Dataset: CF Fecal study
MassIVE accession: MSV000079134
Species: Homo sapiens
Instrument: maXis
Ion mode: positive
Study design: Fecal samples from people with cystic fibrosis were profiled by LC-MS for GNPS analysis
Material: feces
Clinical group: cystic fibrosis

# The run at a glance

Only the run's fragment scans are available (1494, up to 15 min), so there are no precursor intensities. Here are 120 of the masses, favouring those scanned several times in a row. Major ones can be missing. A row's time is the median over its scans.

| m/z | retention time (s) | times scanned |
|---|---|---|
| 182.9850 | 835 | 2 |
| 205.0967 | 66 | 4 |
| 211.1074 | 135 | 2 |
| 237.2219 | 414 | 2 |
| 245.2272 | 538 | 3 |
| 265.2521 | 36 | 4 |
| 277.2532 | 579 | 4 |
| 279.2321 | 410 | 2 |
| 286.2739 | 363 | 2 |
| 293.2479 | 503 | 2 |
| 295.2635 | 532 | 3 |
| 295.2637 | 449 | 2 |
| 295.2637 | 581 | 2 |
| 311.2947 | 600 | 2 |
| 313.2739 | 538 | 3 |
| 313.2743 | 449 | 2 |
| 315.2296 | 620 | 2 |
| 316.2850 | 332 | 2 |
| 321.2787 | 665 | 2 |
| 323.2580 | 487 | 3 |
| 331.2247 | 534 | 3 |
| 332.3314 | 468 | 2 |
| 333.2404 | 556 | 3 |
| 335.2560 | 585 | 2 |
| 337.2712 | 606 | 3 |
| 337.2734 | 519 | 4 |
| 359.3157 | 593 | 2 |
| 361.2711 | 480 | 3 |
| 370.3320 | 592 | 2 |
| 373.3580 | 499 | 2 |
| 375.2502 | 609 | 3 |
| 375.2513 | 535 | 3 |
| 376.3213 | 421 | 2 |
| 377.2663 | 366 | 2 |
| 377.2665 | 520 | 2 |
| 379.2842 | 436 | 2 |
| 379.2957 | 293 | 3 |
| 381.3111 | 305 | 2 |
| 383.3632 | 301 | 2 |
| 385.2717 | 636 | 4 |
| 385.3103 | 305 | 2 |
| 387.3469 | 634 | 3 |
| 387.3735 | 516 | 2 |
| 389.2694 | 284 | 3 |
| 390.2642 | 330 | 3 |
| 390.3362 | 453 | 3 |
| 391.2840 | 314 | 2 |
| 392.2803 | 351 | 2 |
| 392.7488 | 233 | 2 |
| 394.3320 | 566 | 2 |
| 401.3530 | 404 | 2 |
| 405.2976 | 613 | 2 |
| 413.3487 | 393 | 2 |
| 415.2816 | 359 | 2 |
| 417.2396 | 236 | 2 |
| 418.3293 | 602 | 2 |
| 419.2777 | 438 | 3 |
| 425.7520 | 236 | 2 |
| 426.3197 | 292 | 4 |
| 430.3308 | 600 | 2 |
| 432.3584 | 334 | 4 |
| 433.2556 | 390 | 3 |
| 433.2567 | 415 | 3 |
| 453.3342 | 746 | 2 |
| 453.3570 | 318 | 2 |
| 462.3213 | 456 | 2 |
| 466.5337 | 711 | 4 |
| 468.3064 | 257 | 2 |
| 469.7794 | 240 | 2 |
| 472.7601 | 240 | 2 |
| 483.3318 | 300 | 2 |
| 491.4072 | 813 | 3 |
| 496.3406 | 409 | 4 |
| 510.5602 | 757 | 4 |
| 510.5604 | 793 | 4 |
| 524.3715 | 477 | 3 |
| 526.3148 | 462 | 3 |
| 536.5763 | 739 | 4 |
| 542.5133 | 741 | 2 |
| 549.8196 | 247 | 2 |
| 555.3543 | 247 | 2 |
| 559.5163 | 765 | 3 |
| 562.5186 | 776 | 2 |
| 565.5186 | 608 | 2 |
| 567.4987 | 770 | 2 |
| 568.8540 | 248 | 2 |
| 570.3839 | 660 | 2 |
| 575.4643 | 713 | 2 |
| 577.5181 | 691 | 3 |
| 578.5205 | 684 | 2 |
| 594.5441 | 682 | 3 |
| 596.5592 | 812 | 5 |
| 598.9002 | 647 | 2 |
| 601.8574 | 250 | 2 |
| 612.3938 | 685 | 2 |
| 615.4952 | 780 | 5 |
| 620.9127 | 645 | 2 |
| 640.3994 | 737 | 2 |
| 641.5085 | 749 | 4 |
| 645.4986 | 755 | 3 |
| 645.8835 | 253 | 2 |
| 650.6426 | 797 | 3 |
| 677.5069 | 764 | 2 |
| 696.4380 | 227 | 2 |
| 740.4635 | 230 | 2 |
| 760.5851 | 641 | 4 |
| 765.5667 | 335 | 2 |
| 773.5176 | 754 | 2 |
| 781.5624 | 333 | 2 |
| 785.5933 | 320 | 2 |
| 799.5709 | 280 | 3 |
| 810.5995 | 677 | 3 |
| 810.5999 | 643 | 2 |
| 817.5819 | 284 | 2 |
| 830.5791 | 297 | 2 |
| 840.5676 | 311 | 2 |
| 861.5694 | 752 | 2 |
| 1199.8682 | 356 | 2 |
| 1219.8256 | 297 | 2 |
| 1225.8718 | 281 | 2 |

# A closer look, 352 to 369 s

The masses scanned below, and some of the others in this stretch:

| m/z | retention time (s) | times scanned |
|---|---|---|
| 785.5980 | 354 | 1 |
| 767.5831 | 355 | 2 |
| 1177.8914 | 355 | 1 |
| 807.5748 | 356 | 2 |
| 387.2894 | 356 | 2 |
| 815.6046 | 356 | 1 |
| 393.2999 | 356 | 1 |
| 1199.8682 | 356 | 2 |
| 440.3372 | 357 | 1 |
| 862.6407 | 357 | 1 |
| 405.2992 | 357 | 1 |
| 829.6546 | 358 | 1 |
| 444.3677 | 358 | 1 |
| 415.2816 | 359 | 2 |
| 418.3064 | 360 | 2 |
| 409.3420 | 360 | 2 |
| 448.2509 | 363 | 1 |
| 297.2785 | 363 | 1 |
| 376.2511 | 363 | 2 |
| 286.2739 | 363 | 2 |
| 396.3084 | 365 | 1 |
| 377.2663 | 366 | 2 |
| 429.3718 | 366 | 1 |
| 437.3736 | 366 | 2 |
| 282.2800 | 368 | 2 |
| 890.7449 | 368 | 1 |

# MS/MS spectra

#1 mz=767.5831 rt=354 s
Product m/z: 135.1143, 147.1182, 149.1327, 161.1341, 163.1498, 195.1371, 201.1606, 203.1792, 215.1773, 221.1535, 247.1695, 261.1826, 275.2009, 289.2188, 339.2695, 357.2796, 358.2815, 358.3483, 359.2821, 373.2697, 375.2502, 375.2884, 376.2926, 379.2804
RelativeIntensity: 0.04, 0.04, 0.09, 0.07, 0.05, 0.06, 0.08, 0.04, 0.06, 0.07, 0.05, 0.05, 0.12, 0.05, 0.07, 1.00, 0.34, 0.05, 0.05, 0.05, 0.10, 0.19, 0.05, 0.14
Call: C48H79O7+; most likely C48H78O7 as [M+H]+. No structure assigned. Class: Steroids and steroid derivatives.
Peak assignments: m/z 149.1327 C11H17+ | m/z 195.1371 C12H19O2+ | m/z 203.1792 C15H23+ | m/z 221.1535 C14H21O2+ | m/z 247.1695 C16H23O2+ | m/z 275.2009 C18H27O2+ | m/z 339.2695 C24H35O+ | m/z 357.2796 C24H37O2+ | m/z 375.2502 C23H35O4+ | m/z 375.2884 C24H39O3+
Possible structures for C48H78O7 [M+H]+ (probability): CC(CCC(=O)OC1CCC2(C)C(C1)CC(O)C1C2CCC2(C)C(C(C)CCC(=O)O)CCC12)C1CCC2C3C(O)CC4CC(O)CCC4(C)C3CCC12C (12%) | CC(CCC(=O)OC1CCC2(C)C(CCC3C2CC(O)C2(C)C(C(C)CCC(=O)O)CCC32)C1)C1CCC2C3CCC4CC(O)CCC4(C)C3CC(O)C12C (8%) | CC(CCC(=O)O)C1CCC2C3C(O)CC4CC(OC(=O)CCC(C)C5CCC6C7CCC8CC(O)CCC8(C)C7CC(O)C56C)CCC4(C)C3CCC12C (3%) | CC(CCC(=O)OC1CCC2(C)C(C1)CC(O)C1C2CCC2(C)C(C(C)CCC(=O)O)CCC12)C1CCC2C3CC(O)C4CC(O)CCC4(C)C3CCC12C (3%) | CC(CCC(=O)OC1CC2CC(O)CCC2(C)C2CCC3(C)C(C(C)CCC(=O)O)CCC3C12)C1CCC2C3C(O)CC4CC(O)CCC4(C)C3CCC12C (3%) | other (71%)

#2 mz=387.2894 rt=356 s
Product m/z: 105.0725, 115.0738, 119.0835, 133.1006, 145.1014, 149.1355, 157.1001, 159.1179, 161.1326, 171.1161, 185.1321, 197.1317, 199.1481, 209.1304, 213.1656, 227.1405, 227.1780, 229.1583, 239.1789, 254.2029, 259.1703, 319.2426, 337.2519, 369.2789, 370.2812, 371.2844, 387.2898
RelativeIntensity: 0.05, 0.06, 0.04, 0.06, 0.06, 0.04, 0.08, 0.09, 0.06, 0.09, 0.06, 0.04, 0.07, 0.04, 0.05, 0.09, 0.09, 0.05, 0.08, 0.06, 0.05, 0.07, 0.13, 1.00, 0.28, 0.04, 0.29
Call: The ion is C25H39O3+. Class: Steroids and steroid derivatives.
Peak assignments: m/z 133.1006 C10H13+ | m/z 145.1014 C11H13+ | m/z 157.1001 C12H13+ | m/z 161.1326 C12H17+ | m/z 171.1161 C13H15+ | m/z 185.1321 C14H17+ | m/z 197.1317 C15H17+ | m/z 199.1481 C15H19+ | m/z 227.1780 C17H23+ | m/z 229.1583 C16H21O+ | m/z 239.1789 C18H23+ | m/z 259.1703 C17H23O2+ | m/z 319.2426 C24H31+ | m/z 337.2519 C24H33O+ | m/z 369.2789 C25H37O2+ (loss of H2O) | m/z 387.2898 C25H39O3+ (precursor)

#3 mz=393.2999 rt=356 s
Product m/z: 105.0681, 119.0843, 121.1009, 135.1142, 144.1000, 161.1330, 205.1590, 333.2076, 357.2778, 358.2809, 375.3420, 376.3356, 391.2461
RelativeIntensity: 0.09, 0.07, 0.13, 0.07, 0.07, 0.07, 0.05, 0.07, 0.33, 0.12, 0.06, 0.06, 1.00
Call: The ion is C24H41O4+. Some main peaks are unassigned, so the spectrum may be mixed.

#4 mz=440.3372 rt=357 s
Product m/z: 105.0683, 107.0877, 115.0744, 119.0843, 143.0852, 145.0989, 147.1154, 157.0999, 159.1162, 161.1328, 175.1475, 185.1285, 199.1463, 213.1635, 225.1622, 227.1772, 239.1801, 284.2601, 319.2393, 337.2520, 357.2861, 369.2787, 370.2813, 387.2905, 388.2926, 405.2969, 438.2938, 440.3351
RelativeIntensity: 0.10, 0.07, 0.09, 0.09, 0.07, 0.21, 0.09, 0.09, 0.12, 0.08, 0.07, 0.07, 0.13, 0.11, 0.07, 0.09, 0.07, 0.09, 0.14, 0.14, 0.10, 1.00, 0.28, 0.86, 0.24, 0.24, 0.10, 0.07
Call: [M+NH4]+ of C25H42O5; probably Cholic Acid, Methyl Ester, COC(=O)CCC(C)C1CCC2C3C(O)CC4CC(O)CCC4(C)C3CC(O)C12C or a near isomer. Class: Steroids and steroid derivatives.
Peak assignments: m/z 115.0744 C6H11O2+ | m/z 119.0843 C9H11+ | m/z 143.0852 C11H11+ | m/z 157.0999 C12H13+ | m/z 159.1162 C12H15+ | m/z 161.1328 C12H17+ | m/z 175.1475 C13H19+ | m/z 213.1635 C16H21+ | m/z 225.1622 C17H21+ | m/z 239.1801 C18H23+ | m/z 337.2520 C24H33O+ | m/z 369.2787 C25H37O2+ | m/z 387.2905 C25H39O3+ (loss of 2 H2O + NH3) | m/z 405.2969 C25H41O4+ (loss of H2O + NH3) | m/z 440.3351 C25H46NO5+ (precursor)
Possible structures for C25H42O5 [M+NH4]+ (probability): Cholic Acid, Methyl Ester, COC(=O)CCC(C)C1CCC2C3C(O)CC4CC(O)CCC4(C)C3CC(O)C12C (6%) | COC(=O)CCC(C)C1CC(O)C2C3C(O)CC4CC(O)CCC4(C)C3CCC12C (4%) | other (90%)

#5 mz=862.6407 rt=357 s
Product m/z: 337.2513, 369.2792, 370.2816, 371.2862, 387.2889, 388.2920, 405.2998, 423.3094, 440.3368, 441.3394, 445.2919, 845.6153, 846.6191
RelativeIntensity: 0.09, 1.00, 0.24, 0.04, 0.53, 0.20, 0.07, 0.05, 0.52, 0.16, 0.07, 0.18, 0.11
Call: Comes out with scan 4, and together they fit one molecule, C25H42O5, as [M+NH4]+ there and [2M+NH4]+ here. That would make the ion C50H88NO10+.
Peak assignments: m/z 337.2513 C24H33O+ | m/z 369.2792 C25H37O2+ | m/z 387.2889 C25H39O3+ | m/z 405.2998 C25H41O4+ | m/z 423.3094 C25H43O5+ | m/z 440.3368 C25H46NO5+ | m/z 445.2919 C27H41O5+ | m/z 845.6153 C50H85O10+ (loss of NH3) | m/z 846.6191 C50H86O10+•

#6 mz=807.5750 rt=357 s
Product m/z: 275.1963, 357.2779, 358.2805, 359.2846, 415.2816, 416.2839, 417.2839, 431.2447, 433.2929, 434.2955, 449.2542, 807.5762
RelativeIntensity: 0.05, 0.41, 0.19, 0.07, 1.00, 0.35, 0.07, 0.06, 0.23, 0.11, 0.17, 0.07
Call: The ion is C48H80NaO8+. Class: Steroids and steroid derivatives.
Peak assignments: m/z 275.1963 C16H28NaO2+ | m/z 431.2447 C25H35O6+ | m/z 449.2542 C25H37O7+ | m/z 807.5762 C48H80NaO8+ (precursor)

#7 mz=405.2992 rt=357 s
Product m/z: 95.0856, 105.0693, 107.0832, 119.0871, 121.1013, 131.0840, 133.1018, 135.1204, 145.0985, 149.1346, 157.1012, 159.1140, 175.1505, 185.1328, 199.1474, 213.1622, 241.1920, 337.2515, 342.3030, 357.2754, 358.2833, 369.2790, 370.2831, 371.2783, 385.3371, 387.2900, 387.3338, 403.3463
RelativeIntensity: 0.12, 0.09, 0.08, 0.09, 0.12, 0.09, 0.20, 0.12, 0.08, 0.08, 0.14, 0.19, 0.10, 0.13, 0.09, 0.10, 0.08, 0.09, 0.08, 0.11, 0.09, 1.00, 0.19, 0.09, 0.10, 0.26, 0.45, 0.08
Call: Comes out with scan 4, and together they fit one molecule, C25H42O5, as [M+NH4]+ there and [M+H-H2O]+ here. The ion is then C25H41O4+.
Peak assignments: m/z 95.0856 C7H11+ | m/z 105.0693 C8H9+ | m/z 121.1013 C9H13+ | m/z 133.1018 C10H13+ | m/z 157.1012 C12H13+ | m/z 185.1328 C14H17+ | m/z 199.1474 C15H19+ | m/z 213.1622 C16H21+ | m/z 337.2515 C24H33O+ | m/z 369.2790 C25H37O2+ (loss of 2 H2O) | m/z 387.2900 C25H39O3+ (loss of H2O)
Possible structures for C25H40O4 [M+H]+ (probability): 7b-Hydroxy-3-oxo-5b-cholan-24-oate, COC(=O)CCC(C)C1CCC2C3C(O)CC4CC(=O)CCC4(C)C3CCC12C (16%) | COC(=O)CCC(C)C1CCC2C3C(O)CC4CC=CCC4(C)C3CC(O)C12C (3%) | other (81%)

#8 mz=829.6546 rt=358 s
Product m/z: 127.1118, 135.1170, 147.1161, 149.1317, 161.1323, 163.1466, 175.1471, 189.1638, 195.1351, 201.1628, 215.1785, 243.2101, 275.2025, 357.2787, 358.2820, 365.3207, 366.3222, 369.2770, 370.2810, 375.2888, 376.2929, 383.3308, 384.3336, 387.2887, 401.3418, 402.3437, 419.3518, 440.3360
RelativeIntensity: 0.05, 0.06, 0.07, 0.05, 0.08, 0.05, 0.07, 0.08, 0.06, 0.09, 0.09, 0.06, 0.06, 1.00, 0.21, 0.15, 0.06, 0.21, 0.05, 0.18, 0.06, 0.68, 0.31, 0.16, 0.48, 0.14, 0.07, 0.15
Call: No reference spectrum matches. No confident formula. By mass alone: 161.1323 C12H17+, 149.1317 C11H17+, 147.1161 C11H15+, 135.1170 C10H15+.

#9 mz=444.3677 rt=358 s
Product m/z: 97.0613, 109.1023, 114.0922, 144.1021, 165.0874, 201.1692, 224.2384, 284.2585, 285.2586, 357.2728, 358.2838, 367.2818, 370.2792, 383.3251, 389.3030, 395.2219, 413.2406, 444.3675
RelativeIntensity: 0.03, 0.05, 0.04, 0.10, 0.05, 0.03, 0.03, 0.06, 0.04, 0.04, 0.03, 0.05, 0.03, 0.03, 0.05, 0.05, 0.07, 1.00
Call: Ion formula probably C25H50NO5+.

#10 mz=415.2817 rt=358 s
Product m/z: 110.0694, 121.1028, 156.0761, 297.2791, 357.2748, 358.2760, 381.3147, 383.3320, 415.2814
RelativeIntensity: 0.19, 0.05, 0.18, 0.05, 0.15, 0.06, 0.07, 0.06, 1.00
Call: C24H40NaO4+; most likely C24H40O4 as [M+Na]+. No structure assigned.
Peak assignments: m/z 297.2791 C19H37O2+ | m/z 357.2748 C22H38NaO2+ (loss of C2H2O2) | m/z 415.2814 C24H40NaO4+ (precursor)
Possible structures for C24H40O4 [M+Na]+ (probability): Deoxycholic acid, CC(CCC(=O)O)C1CCC2C3CCC4CC(O)CCC4(C)C3CC(O)C12C (33%) | Hyodeoxycholic acid, CC(CCC(=O)O)C1CCC2C3CC(O)C4CC(O)CCC4(C)C3CCC12C (4%) | other (63%)

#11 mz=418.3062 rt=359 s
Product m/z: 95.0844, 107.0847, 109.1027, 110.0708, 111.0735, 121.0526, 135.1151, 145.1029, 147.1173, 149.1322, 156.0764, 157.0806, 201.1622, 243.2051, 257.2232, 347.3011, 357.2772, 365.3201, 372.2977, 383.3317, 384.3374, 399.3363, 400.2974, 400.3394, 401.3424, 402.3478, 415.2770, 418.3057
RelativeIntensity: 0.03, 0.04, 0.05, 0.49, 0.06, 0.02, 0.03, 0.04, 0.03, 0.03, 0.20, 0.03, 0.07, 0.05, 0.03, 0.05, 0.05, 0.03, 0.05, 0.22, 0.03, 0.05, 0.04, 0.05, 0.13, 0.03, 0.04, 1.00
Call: C24H40N3O3+; most likely C24H39N3O3 as [M+H]+. No structure assigned. Class: Carboxylic acids and derivatives. A better scan would help confirm this.
Peak assignments: m/z 95.0844 C7H11+ | m/z 107.0847 C8H11+ | m/z 110.0708 C5H8N3+ | m/z 147.1173 C11H15+ | m/z 149.1322 C11H17+ | m/z 156.0764 C6H10N3O2+ | m/z 201.1622 C15H21+ | m/z 243.2051 C13H27N2O2+ | m/z 257.2232 C14H29N2O2+ | m/z 400.2974 C24H38N3O2+ (loss of H2O) | m/z 418.3057 C24H40N3O3+ (precursor)

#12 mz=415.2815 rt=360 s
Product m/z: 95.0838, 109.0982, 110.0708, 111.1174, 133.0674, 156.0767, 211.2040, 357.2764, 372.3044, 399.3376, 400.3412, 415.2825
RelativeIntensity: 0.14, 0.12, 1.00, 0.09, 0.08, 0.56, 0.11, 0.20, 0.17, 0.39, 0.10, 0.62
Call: Ion formula probably C24H40NaO4+.
Peak assignments: m/z 111.1174 C8H15+ | m/z 211.2040 C14H27O+ | m/z 415.2825 C24H40NaO4+ (precursor)
Possible structures for C24H40O4 [M+Na]+ (probability): Deoxycholic acid, CC(CCC(=O)O)C1CCC2C3CCC4CC(O)CCC4(C)C3CC(O)C12C (30%) | other (70%)

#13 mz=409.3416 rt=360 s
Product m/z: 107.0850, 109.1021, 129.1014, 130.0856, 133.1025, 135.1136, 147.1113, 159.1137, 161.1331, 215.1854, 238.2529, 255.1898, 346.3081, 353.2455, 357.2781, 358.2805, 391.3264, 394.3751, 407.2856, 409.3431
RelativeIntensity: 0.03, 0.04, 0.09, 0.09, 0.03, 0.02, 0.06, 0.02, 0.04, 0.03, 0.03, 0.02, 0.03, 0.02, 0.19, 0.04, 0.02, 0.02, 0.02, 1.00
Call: Ion formula probably C24H45N2O3+.

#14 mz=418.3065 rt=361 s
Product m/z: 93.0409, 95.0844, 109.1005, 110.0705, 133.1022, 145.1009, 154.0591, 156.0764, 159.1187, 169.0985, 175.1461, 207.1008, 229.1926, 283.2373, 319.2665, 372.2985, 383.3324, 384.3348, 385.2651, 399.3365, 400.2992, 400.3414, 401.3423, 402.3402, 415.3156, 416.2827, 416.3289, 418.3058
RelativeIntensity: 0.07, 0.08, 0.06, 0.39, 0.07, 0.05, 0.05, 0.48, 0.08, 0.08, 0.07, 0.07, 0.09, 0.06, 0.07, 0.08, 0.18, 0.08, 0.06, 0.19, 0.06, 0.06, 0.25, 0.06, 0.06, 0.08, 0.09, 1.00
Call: Tentatively His-C18:2, CCCCCC=CCC=CCCCCCCCC(=O)NC(Cc1ncc[nH]1)C(=O)O or a related isomer (C24H39N3O3, [M+H]+).

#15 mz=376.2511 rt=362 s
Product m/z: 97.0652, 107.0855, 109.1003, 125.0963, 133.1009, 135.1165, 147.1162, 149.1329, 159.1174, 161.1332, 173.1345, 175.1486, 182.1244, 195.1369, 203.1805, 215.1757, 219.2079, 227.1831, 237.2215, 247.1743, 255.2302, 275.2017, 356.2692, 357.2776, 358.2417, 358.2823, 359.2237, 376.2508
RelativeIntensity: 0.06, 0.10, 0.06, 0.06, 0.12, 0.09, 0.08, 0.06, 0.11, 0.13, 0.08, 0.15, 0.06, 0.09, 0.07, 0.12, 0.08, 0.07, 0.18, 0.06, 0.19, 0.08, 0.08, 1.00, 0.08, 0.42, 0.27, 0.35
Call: Ion formula probably C19H38NO4S+. This spectrum alone may not be enough to confirm it.

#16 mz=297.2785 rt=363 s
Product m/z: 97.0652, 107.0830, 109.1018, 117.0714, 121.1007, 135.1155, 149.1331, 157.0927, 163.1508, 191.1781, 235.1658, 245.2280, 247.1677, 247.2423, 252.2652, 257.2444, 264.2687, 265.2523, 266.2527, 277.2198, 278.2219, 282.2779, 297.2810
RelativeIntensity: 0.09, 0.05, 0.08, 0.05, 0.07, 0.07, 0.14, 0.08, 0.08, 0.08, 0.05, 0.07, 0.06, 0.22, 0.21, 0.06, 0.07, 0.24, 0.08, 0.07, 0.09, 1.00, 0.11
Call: The ion is C19H37O2+. A better scan would help confirm this. Some main peaks are unassigned, so the spectrum may be mixed.

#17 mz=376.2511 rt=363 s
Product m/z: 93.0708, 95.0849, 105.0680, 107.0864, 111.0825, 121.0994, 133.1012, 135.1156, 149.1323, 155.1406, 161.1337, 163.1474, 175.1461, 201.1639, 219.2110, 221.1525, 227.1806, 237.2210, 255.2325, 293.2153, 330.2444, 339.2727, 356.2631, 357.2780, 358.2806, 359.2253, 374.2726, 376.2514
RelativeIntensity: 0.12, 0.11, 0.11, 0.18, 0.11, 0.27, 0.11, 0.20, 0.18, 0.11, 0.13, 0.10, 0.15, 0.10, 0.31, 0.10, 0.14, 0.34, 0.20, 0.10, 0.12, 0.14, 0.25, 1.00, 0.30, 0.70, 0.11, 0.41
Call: Ion formula probably C19H38NO4S+. This spectrum alone may not be enough to confirm it.
Peak assignments: m/z 93.0708 C7H9+ | m/z 95.0849 C7H11+ | m/z 107.0864 C8H11+ | m/z 133.1012 C10H13+ | m/z 135.1156 C10H15+ | m/z 149.1323 C11H17+ | m/z 163.1474 C12H19+ | m/z 201.1639 C15H21+ | m/z 219.2110 C16H27+ | m/z 227.1806 C17H23+ | m/z 237.2210 C16H29O+ | m/z 255.2325 C16H31O2+ | m/z 293.2153 C15H33O3S+ (loss of C4H5NO) | m/z 330.2444 C18H36NO2S+ (loss of CH2O2) | m/z 359.2253 C19H35O4S+ (loss of NH3) | m/z 376.2514 C19H38NO4S+ (precursor)
Possible structures for C19H37NO4S [M+H]+ (probability): 3-hydroxytetradecanoyl methionine, CCCCCCCCCCCC(O)CC(=O)NC(CCSC)C(=O)O (in silico) (11%) | other (89%)

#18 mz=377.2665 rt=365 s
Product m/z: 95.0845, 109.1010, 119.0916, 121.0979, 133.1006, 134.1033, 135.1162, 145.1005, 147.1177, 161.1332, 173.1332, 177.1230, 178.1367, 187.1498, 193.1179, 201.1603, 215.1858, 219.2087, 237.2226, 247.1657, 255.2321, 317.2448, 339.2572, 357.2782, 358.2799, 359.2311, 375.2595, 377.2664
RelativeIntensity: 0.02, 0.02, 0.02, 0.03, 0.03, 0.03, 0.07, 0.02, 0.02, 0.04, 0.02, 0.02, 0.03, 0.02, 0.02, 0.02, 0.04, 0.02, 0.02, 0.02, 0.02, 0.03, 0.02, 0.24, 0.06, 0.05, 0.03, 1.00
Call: Ion formula probably C21H38NaO4+. This ion alone may not settle the call.

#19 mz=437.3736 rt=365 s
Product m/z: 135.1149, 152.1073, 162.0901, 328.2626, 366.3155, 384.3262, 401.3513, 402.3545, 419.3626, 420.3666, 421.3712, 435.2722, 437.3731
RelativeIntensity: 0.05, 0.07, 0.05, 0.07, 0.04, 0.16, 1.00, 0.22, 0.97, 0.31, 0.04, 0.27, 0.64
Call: Ion formula probably C26H49N2O3+.
Peak assignments: m/z 152.1073 C9H14NO+ | m/z 162.0901 C10H12NO+ | m/z 366.3155 C26H40N+ | m/z 384.3262 C26H42NO+ (loss of 2 H2O + NH3) | m/z 401.3513 C26H45N2O+ (loss of 2 H2O) | m/z 419.3626 C26H47N2O2+ (loss of H2O) | m/z 437.3731 C26H49N2O3+ (precursor)
Possible structures for C26H48N2O3 [M+H]+ (probability): CCCCCC(O)C=CC1CCC(=O)C1CCCCCCC(=O)NCCCCCCN (in silico) (11%) | other (89%)

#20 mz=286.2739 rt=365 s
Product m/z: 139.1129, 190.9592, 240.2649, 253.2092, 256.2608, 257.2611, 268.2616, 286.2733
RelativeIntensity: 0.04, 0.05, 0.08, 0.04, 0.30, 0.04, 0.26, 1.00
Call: The ion is C17H36NO2+. A better scan would help confirm this.

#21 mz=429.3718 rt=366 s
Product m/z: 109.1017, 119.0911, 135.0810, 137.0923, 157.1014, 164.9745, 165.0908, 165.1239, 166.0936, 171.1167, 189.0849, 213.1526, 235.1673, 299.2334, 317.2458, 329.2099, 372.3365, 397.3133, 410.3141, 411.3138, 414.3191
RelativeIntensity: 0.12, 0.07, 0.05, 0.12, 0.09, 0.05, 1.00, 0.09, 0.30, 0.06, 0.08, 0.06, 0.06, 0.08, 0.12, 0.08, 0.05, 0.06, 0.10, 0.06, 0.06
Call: Ion formula probably C29H49O2+.
Peak assignments: m/z 109.1017 C8H13+ | m/z 135.0810 C9H11O+ | m/z 157.1014 C12H13+ | m/z 165.0908 C10H13O2+ | m/z 171.1167 C13H15+ | m/z 235.1673 C15H23O2+ | m/z 317.2458 C21H33O2+

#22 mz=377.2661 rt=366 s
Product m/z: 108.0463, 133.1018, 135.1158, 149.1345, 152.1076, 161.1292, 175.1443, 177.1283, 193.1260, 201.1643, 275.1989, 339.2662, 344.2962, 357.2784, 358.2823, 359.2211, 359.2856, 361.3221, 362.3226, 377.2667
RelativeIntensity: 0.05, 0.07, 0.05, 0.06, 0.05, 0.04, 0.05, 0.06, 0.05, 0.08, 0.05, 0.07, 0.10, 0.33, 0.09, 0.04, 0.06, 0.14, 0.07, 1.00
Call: Ion formula probably C21H38NaO4+. This ion alone may not settle the call.

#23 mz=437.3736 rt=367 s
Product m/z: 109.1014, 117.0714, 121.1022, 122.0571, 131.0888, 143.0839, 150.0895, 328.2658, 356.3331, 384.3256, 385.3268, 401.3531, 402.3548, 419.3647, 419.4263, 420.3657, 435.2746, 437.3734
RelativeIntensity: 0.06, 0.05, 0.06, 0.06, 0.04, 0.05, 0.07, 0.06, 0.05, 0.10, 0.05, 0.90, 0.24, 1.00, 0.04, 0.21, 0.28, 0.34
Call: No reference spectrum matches. Tentative formulas, best first: C26H49N2O3+ 0.96. The first would be C26H48N2O3 as [M+H]+. If C26H49N2O3+: assigned ions: 419.3647 C26H47N2O2+, 401.3531 C26H45N2O+, 384.3256 C26H42NO+, 356.3331 C25H42N+, 109.1014 C8H13+. Mass differences fit 2 H2O to 401.3531.

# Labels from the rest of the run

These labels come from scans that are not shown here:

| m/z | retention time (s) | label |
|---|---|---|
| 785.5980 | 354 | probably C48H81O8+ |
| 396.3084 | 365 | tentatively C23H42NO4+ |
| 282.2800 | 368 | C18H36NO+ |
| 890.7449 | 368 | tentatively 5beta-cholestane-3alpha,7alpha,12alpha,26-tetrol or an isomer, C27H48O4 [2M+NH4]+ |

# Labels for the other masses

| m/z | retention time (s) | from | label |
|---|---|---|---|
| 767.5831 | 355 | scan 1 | probably C48H78O7 [M+H]+ |
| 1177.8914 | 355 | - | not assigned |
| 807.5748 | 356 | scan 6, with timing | probably [2M+Na]+ of the molecule that gives 415.2816 (C24H40O4) |
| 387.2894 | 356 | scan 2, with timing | probably [M+H-2H2O]+ of the molecule that gives 440.3372 (likely Cholic Acid, Methyl Ester or an isomer) |
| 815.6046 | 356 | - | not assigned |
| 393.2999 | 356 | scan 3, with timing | probably [M+H]+ of the molecule that gives 415.2816 (C24H40O4) |
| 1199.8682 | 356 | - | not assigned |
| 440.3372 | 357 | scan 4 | likely Cholic Acid, Methyl Ester or an isomer, C25H42O5 [M+NH4]+ |
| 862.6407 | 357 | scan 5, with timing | probably [2M+NH4]+ of the molecule that gives 440.3372 (likely Cholic Acid, Methyl Ester or an isomer) |
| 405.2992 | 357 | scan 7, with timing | probably [M+H-H2O]+ of the molecule that gives 440.3372 (likely Cholic Acid, Methyl Ester or an isomer) |
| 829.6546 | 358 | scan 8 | not assigned |
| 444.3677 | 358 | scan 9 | tentatively C25H50NO5+ |
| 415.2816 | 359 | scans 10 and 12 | probably C24H40O4 [M+Na]+ |
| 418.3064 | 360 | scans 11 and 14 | tentatively His-C18:2 or an isomer, C24H39N3O3 [M+H]+ |
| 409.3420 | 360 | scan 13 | tentatively C24H45N2O3+ |
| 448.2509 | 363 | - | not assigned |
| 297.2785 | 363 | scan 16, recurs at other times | probably C19H37O2+ (the spectrum may be mixed) (perhaps background, or a peak's tail) |
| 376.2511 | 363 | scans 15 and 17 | tentatively C19H38NO4S+ |
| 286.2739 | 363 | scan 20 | probably C17H36NO2+ |
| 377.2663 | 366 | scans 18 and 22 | tentatively C21H38NaO4+ |
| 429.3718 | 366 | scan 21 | tentatively C29H49O2+ |
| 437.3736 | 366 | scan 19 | tentatively C26H49N2O3+ |

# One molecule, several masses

- At 357 s, 4 masses probably come from one molecule, likely Cholic Acid, Methyl Ester or an isomer (C25H42O5): 440.3372 [M+NH4]+, 405.2992 [M+H-H2O]+, 387.2894 [M+H-2H2O]+ and 862.6407 [2M+NH4]+.
- At 359 s, 3 masses probably come from one molecule, C24H40O4: 415.2816 [M+Na]+, 393.2999 [M+H]+ and 807.5748 [2M+Na]+.